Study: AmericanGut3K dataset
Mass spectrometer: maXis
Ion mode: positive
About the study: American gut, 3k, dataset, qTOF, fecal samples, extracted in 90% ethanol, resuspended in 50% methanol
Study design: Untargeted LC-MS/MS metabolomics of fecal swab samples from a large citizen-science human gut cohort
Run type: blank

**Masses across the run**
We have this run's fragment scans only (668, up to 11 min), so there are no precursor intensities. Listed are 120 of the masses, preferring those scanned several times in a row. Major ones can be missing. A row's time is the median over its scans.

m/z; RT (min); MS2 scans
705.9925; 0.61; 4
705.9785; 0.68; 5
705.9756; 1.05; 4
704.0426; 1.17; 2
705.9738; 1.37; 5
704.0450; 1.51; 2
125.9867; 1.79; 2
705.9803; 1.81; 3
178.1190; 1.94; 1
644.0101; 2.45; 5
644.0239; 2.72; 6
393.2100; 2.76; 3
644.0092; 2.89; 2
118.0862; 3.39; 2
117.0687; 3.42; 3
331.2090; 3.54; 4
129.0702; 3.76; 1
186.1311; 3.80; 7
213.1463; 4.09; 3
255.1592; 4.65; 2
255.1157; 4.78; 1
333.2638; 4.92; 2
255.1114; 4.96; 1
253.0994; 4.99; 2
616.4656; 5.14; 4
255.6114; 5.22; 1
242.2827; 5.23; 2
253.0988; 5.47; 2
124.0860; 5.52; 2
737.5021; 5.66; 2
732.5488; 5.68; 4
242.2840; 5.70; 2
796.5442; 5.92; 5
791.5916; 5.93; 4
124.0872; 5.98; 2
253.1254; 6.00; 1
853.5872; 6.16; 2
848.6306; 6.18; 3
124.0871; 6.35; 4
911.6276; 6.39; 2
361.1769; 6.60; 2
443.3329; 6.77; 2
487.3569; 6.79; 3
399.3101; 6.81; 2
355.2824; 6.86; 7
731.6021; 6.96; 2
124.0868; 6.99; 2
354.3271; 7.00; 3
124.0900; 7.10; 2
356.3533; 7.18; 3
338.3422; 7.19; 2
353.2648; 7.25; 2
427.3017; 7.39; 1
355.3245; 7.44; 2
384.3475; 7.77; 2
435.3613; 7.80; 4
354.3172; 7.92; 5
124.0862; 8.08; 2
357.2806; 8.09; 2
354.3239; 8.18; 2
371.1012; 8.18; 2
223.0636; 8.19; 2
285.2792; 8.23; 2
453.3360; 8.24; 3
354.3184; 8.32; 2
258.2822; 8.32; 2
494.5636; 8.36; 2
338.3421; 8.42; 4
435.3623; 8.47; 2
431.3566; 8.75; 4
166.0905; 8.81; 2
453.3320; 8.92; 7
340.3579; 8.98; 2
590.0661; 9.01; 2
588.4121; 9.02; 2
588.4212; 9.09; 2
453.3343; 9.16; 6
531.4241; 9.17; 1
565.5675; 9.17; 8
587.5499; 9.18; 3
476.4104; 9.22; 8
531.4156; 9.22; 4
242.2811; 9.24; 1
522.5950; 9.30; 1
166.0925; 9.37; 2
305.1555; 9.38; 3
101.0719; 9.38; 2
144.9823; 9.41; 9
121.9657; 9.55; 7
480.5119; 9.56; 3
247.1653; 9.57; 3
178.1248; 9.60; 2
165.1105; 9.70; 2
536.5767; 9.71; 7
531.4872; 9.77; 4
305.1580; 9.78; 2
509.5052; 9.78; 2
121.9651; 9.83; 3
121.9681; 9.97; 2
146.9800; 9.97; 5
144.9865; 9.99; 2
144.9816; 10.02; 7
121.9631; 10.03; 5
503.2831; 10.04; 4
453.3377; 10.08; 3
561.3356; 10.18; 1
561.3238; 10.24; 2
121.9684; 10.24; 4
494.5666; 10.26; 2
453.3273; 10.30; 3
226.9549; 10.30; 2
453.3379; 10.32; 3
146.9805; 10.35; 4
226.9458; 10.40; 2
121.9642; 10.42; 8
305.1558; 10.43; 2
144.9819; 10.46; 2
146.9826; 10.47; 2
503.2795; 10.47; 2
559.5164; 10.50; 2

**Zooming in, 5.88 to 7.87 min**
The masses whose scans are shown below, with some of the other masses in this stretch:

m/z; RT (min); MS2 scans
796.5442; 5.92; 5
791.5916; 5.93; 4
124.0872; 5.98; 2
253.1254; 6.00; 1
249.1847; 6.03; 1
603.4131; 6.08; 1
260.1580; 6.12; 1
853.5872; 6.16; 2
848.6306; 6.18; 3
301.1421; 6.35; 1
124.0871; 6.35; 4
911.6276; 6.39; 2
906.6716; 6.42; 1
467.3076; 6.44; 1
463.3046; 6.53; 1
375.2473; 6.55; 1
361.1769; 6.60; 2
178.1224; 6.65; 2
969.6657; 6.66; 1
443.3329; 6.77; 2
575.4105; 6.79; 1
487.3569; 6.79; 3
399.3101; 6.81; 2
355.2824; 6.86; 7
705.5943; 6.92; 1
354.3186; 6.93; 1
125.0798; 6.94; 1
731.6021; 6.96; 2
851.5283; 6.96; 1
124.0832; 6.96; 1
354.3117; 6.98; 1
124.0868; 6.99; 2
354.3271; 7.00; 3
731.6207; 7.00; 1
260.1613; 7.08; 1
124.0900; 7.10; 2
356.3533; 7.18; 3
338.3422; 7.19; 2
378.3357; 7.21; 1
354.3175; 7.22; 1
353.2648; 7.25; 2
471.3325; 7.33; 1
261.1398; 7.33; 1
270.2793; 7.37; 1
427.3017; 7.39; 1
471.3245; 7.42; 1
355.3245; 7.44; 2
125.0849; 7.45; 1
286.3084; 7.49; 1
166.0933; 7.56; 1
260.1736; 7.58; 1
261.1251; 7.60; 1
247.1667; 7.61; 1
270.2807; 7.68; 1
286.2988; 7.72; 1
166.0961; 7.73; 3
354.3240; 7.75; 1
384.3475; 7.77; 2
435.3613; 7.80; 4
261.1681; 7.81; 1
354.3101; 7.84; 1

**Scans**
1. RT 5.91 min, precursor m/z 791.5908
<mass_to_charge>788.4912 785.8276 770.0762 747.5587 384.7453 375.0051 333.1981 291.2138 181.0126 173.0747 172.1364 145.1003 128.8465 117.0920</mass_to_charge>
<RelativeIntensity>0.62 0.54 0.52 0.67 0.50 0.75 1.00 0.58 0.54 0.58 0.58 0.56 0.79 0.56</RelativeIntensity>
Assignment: Tentative composition C42H84N2O9P+. This scan alone may not settle the call.

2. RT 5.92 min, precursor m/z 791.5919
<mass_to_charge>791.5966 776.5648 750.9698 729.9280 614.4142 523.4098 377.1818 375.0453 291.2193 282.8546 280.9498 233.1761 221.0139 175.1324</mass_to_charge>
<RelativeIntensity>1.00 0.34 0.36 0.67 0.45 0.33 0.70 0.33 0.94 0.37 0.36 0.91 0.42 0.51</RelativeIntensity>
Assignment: Tentative composition C42H84N2O9P+. This scan alone may not settle the call.

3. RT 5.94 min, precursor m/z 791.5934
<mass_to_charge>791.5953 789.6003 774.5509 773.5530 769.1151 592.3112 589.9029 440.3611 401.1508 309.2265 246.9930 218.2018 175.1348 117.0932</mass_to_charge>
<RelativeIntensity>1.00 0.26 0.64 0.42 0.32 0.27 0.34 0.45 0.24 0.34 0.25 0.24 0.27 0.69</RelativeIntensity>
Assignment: Tentative composition C42H84N2O9P+. This scan alone may not settle the call.

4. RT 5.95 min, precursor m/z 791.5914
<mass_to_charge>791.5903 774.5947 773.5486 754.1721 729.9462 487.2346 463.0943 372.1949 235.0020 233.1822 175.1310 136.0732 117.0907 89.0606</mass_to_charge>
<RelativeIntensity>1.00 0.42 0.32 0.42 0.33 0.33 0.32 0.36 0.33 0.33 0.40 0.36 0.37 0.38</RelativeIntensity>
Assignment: Tentative composition C42H84N2O9P+. This scan alone may not settle the call.

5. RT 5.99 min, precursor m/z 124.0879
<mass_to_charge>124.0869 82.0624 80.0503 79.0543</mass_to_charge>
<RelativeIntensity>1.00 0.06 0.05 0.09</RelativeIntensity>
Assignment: C6H10N3+; most likely C6H9N3 as [M+H]+. No structure assigned.

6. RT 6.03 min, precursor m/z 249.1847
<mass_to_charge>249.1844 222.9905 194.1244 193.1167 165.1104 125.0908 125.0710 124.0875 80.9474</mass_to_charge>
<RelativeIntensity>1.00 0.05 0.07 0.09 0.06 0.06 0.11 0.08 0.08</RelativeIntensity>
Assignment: Tentative composition C16H25O2+. This scan alone may not settle the call.

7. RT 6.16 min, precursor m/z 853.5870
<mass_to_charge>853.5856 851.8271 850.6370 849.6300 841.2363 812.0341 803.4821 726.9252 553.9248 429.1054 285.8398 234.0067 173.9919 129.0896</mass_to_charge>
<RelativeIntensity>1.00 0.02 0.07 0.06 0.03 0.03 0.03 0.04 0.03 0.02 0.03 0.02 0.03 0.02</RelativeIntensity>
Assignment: Tentative composition C42H86NaO15+. Another ion of the same compound would help confirm this.

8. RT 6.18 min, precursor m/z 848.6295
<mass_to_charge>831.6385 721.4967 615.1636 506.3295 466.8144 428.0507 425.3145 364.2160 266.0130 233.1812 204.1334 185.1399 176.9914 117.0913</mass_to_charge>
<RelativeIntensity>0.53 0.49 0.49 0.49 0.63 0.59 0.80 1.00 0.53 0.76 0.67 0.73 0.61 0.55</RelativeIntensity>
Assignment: Tentative composition C42H90NO15+. This scan alone may not settle the call.

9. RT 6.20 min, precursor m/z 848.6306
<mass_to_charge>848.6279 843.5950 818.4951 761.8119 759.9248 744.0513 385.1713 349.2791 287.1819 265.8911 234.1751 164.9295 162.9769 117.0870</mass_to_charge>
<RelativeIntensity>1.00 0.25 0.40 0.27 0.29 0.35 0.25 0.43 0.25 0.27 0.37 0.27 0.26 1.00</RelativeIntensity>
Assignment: Tentative composition C42H90NO15+. This scan alone may not settle the call. Some main peaks are unassigned, so the spectrum may be mixed.

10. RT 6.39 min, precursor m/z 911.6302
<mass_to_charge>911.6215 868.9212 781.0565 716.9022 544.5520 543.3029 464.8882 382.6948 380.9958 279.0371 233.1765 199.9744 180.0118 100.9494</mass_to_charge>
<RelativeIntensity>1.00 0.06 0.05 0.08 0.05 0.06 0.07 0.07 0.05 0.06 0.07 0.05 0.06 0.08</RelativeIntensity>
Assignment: Tentative composition C45H92NaO16+. Another ion of the same compound would help confirm this.

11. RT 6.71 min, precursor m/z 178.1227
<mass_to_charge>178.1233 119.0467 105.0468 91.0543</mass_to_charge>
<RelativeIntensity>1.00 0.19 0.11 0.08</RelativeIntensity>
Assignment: Composition C11H16NO+; not identified further.

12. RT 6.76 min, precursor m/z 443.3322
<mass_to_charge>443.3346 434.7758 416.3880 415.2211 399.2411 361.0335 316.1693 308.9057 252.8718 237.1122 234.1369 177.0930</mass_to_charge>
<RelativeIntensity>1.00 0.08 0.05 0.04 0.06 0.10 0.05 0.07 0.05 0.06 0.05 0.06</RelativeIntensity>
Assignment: Tentative composition C23H48NaO6+. Another ion of the same compound would help confirm this.

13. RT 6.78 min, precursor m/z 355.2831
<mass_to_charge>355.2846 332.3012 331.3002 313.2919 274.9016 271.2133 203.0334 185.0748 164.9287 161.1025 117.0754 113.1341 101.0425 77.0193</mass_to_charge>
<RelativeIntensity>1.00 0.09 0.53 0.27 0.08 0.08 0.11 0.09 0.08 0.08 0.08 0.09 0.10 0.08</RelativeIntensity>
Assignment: Tentative composition C21H39O4+. This scan alone may not settle the call.

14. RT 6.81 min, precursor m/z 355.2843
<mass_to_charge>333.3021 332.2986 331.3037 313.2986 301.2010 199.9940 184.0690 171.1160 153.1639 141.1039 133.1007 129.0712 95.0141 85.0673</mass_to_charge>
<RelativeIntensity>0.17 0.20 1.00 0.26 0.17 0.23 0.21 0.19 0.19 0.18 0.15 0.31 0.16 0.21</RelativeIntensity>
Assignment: By mass alone: 153.1639 C11H21+, 133.1007 C10H13+. No formula scored well. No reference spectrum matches.

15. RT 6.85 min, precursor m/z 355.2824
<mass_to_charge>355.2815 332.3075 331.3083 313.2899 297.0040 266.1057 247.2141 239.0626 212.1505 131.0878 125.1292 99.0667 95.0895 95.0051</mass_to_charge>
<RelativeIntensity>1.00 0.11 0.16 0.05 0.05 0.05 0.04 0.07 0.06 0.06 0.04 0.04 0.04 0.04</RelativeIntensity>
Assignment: Composition C21H39O4+; not identified further. This scan alone may not settle the call.

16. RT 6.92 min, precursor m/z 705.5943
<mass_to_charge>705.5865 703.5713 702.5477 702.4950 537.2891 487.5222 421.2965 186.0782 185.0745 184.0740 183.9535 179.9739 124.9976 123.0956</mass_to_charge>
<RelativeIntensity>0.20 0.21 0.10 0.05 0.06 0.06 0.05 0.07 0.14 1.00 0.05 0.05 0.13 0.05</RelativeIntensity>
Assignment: Level 3: SM 34:0;O2 | C39H81N2O6P | [M+H]+. Sum composition; the individual chains are not resolved.
Peak formulas, by exact mass:
  124.9976 C4HN2O3+
  184.0740 C5H15NO4P+
  487.5222 C35H67+
  705.5865 C39H82N2O6P+ (precursor)

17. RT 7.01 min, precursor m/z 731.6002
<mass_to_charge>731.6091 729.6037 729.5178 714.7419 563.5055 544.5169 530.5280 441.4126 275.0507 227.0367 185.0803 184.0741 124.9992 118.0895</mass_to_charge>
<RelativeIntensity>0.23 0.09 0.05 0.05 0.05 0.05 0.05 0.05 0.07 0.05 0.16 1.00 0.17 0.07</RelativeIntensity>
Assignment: Composition C41H84N2O6P+; not identified further. Class: Sphingolipids.
Peak formulas, by exact mass:
  124.9992 C2H6O4P+
  184.0741 C5H15NO4P+
  530.5280 C36H68NO+

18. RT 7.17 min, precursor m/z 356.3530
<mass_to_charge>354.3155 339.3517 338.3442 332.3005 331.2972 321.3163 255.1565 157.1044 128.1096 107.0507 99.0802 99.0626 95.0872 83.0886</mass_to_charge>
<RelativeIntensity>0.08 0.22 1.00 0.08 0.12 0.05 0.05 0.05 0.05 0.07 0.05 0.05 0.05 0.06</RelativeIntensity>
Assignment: Composition C22H46NO2+; not identified further. This scan alone may not settle the call.

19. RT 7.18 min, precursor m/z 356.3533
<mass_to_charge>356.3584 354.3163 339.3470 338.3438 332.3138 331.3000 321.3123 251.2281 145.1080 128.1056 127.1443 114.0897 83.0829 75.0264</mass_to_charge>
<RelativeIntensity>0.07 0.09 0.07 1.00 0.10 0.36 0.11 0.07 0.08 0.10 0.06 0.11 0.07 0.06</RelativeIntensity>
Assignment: Composition C22H46NO2+; not identified further. This scan alone may not settle the call.

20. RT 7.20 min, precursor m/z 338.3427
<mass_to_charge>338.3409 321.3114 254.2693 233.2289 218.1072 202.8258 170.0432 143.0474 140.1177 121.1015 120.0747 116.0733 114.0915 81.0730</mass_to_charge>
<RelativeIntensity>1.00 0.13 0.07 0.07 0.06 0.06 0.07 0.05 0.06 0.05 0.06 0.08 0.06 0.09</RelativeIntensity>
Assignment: Tentative composition C22H44NO+.

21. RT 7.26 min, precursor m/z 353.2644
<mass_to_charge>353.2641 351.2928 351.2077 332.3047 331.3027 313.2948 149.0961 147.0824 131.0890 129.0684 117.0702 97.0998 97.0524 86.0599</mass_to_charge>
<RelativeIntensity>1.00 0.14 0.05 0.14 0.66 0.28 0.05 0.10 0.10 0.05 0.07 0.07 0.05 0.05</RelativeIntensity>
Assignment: Tentative composition C19H38NaO4+. Another ion of the same compound would help confirm this. Some main peaks are unassigned, so the spectrum may be mixed.

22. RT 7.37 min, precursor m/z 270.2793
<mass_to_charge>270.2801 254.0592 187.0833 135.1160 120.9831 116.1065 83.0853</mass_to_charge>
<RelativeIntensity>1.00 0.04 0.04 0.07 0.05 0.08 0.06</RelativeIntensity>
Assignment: Composition C17H36NO+; not identified further.
Peak formulas, by exact mass:
  83.0853 C6H11+
  116.1065 C6H14NO+
  135.1160 C10H15+
  270.2801 C17H36NO+ (precursor)
Candidates for C17H35NO [M+H]+, with the chance of each:
  Capsi-amide, CC(=O)NCCCCCCCCCCCCC(C)C 0.29
  4-methyl-N-(9-methyldecyl)pentanamide, CC(C)CCCCCCCCNC(=O)CCC(C)C 0.06
  N-Methyl hexadecanamide, CCCCCCCCCCCCCCCC(=O)NC 0.05
  not listed 0.60

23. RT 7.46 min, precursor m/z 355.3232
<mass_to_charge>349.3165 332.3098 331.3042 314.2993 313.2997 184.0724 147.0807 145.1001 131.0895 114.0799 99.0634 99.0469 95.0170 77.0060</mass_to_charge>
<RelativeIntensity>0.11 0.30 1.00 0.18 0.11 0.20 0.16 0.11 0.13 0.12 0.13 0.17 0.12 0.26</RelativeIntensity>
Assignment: By mass alone: 145.1001 C11H13+. No formula scored well. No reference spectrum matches.

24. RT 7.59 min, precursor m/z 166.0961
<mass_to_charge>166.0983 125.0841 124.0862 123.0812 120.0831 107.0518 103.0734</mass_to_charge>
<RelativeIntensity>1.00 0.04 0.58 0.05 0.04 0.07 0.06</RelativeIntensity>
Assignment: Losses from the precursor: C2H2O to 124.0862. By mass alone: 124.0862 C6H10N3+. No formula scored well. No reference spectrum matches.

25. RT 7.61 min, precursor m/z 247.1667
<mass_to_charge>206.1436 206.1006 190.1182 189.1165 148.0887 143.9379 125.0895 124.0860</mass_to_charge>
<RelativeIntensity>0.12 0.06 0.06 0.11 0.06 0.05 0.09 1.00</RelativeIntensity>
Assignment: Composition C12H19N6+; not identified further. This scan alone may not settle the call.
Peak formulas, by exact mass:
  124.0860 C6H10N3+

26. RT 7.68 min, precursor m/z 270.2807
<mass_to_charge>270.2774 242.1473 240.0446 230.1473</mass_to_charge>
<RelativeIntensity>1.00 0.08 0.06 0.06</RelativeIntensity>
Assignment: Tentative composition C17H36NO+. This scan alone may not settle the call.

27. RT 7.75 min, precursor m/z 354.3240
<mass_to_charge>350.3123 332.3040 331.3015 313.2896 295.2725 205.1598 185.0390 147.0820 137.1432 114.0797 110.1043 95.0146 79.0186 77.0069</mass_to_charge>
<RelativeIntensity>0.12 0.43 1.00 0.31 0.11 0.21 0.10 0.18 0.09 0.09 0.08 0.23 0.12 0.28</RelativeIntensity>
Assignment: By mass alone: 79.0186 C5H3O+. No formula scored well. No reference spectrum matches.

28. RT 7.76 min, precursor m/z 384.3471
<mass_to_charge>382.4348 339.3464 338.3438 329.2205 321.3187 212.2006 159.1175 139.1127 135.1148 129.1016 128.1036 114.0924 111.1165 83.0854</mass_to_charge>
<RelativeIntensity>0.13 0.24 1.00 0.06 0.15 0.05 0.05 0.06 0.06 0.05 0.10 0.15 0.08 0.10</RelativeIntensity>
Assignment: Composition C23H46NO3+; not identified further. This scan alone may not settle the call.

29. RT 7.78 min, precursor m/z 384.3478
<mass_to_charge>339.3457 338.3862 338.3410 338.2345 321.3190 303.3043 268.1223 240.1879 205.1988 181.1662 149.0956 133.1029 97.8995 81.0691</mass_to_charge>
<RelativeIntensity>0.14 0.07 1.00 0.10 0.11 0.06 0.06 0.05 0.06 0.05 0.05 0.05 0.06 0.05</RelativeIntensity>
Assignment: Composition C23H46NO3+; not identified further.
Peak formulas, by exact mass:
  81.0691 C6H9+
  149.0956 C10H13O+
  303.3043 C22H39+
  338.3410 C22H44NO+ (CH2O2 lost)

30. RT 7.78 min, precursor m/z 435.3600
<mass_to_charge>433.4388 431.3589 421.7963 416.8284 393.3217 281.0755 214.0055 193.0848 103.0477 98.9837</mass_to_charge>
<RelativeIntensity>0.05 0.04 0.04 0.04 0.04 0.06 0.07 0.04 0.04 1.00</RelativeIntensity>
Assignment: [M+H]+ of C24H51O4P; best candidate, uncertain: Tris(2-ethylhexyl)phosphate, CCCCC(CC)COP(=O)(OCC(CC)CCCC)OCC(CC)CCCC. Class: Organic phosphoric acids and derivatives.
Peak formulas, by exact mass:
  98.9837 H4O4P+
Candidates for C24H51O4P [M+H]+, with the chance of each:
  Tris(2-ethylhexyl)phosphate, CCCCC(CC)COP(=O)(OCC(CC)CCCC)OCC(CC)CCCC 0.61
  didodecyl hydrogen phosphate, CCCCCCCCCCCCOP(=O)(O)OCCCCCCCCCCCC 0.04
  trioctyl phosphate, CCCCCCCCOP(=O)(OCCCCCCCC)OCCCCCCCC 0.03
  not listed 0.32

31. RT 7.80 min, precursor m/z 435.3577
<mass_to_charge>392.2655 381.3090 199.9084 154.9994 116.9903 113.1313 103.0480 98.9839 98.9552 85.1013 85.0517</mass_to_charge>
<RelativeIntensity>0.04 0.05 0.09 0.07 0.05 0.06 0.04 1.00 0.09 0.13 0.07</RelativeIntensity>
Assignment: [M+H]+ of C24H51O4P; best candidate, uncertain: Tris(2-ethylhexyl)phosphate, CCCCC(CC)COP(=O)(OCC(CC)CCCC)OCC(CC)CCCC. Class: Organic phosphoric acids and derivatives. This scan alone may not settle the call.
Peak formulas, by exact mass:
  85.1013 C6H13+
  98.9839 H4O4P+
  113.1313 C8H17+
Candidates for C24H51O4P [M+H]+, with the chance of each:
  Tris(2-ethylhexyl)phosphate, CCCCC(CC)COP(=O)(OCC(CC)CCCC)OCC(CC)CCCC 0.56
  not listed 0.44

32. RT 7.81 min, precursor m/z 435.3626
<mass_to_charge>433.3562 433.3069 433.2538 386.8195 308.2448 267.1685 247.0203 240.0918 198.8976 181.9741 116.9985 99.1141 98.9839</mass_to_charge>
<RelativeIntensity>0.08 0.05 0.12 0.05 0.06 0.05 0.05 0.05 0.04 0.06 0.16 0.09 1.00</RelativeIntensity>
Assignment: C24H52O4P+; most likely C24H51O4P as [M+H]+. No structure assigned. This scan alone may not settle the call.
Peak formulas, by exact mass:
  98.9839 H4O4P+
Candidates for C24H51O4P [M+H]+, with the chance of each:
  Tris(2-ethylhexyl)phosphate, CCCCC(CC)COP(=O)(OCC(CC)CCCC)OCC(CC)CCCC 0.26
  didodecyl hydrogen phosphate, CCCCCCCCCCCCOP(=O)(O)OCCCCCCCCCCCC 0.06
  trioctyl phosphate, CCCCCCCCOP(=O)(OCCCCCCCC)OCCCCCCCC 0.04
  tetracosyl dihydrogen phosphate, CCCCCCCCCCCCCCCCCCCCCCCCOP(=O)(O)O 0.03
  not listed 0.61

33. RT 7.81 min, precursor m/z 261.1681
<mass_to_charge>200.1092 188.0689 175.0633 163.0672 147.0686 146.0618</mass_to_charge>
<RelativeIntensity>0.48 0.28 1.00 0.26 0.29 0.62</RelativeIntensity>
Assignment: Tentative composition C16H22NO2+. The selected precursor is its M+1 isotope peak.

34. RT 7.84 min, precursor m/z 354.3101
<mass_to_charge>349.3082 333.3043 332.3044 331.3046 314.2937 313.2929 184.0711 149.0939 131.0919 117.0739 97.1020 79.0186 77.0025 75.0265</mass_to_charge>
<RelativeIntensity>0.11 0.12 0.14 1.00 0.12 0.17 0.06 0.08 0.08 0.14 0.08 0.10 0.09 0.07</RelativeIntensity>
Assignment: By mass alone: 97.1020 C7H13+, 79.0186 C5H3O+. No formula scored well. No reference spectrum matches.

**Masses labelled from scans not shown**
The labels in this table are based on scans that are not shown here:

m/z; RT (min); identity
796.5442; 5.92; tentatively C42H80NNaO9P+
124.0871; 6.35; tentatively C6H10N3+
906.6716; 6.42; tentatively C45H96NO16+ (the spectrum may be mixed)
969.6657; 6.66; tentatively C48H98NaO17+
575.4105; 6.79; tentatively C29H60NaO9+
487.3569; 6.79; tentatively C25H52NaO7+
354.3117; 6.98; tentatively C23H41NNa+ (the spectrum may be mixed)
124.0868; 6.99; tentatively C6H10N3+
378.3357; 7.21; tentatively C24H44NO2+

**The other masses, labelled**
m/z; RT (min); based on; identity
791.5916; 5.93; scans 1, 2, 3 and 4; tentatively C42H84N2O9P+
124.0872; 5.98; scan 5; probably C6H9N3 [M+H]+
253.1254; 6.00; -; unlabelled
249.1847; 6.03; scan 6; tentatively C16H25O2+
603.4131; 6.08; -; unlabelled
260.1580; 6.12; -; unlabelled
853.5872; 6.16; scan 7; tentatively C42H86NaO15+
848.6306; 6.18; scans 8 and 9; tentatively C42H90NO15+
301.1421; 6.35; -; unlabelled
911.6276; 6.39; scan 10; tentatively C45H92NaO16+
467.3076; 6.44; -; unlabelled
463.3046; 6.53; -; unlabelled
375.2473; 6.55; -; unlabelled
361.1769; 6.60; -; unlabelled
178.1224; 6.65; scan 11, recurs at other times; probably C11H16NO+ (perhaps background, or a peak's tail)
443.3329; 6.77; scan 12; tentatively C23H48NaO6+
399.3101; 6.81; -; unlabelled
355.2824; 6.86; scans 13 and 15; tentatively C21H39O4+
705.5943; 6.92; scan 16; SM 34:0;O2, C39H81N2O6P [M+H]+
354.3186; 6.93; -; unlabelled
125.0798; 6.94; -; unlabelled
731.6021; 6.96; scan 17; C41H84N2O6P+
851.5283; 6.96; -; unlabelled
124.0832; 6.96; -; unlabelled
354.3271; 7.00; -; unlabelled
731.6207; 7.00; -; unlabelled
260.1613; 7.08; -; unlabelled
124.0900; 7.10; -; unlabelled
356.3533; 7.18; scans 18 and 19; probably C22H46NO2+
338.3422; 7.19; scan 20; tentatively C22H44NO+
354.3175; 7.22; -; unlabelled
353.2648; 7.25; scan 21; tentatively C19H38NaO4+ (the spectrum may be mixed)
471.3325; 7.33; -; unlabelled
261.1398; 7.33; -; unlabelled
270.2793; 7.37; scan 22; C17H36NO+
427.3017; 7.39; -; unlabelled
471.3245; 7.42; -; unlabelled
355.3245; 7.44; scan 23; unlabelled
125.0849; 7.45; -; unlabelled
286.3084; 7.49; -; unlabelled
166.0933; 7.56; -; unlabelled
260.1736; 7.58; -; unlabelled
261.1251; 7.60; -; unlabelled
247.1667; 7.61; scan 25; probably C12H19N6+
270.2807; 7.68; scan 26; tentatively C17H36NO+
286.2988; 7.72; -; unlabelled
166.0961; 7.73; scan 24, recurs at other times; unlabelled (perhaps background, or a peak's tail)
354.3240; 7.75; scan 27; unlabelled
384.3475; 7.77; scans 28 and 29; probably C23H46NO3+
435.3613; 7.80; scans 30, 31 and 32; tentatively Tris(2-ethylhexyl)phosphate, C24H51O4P [M+H]+, usually a lab contaminant
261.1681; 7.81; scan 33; perhaps an isotope peak of C16H22NO2+
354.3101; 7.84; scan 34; unlabelled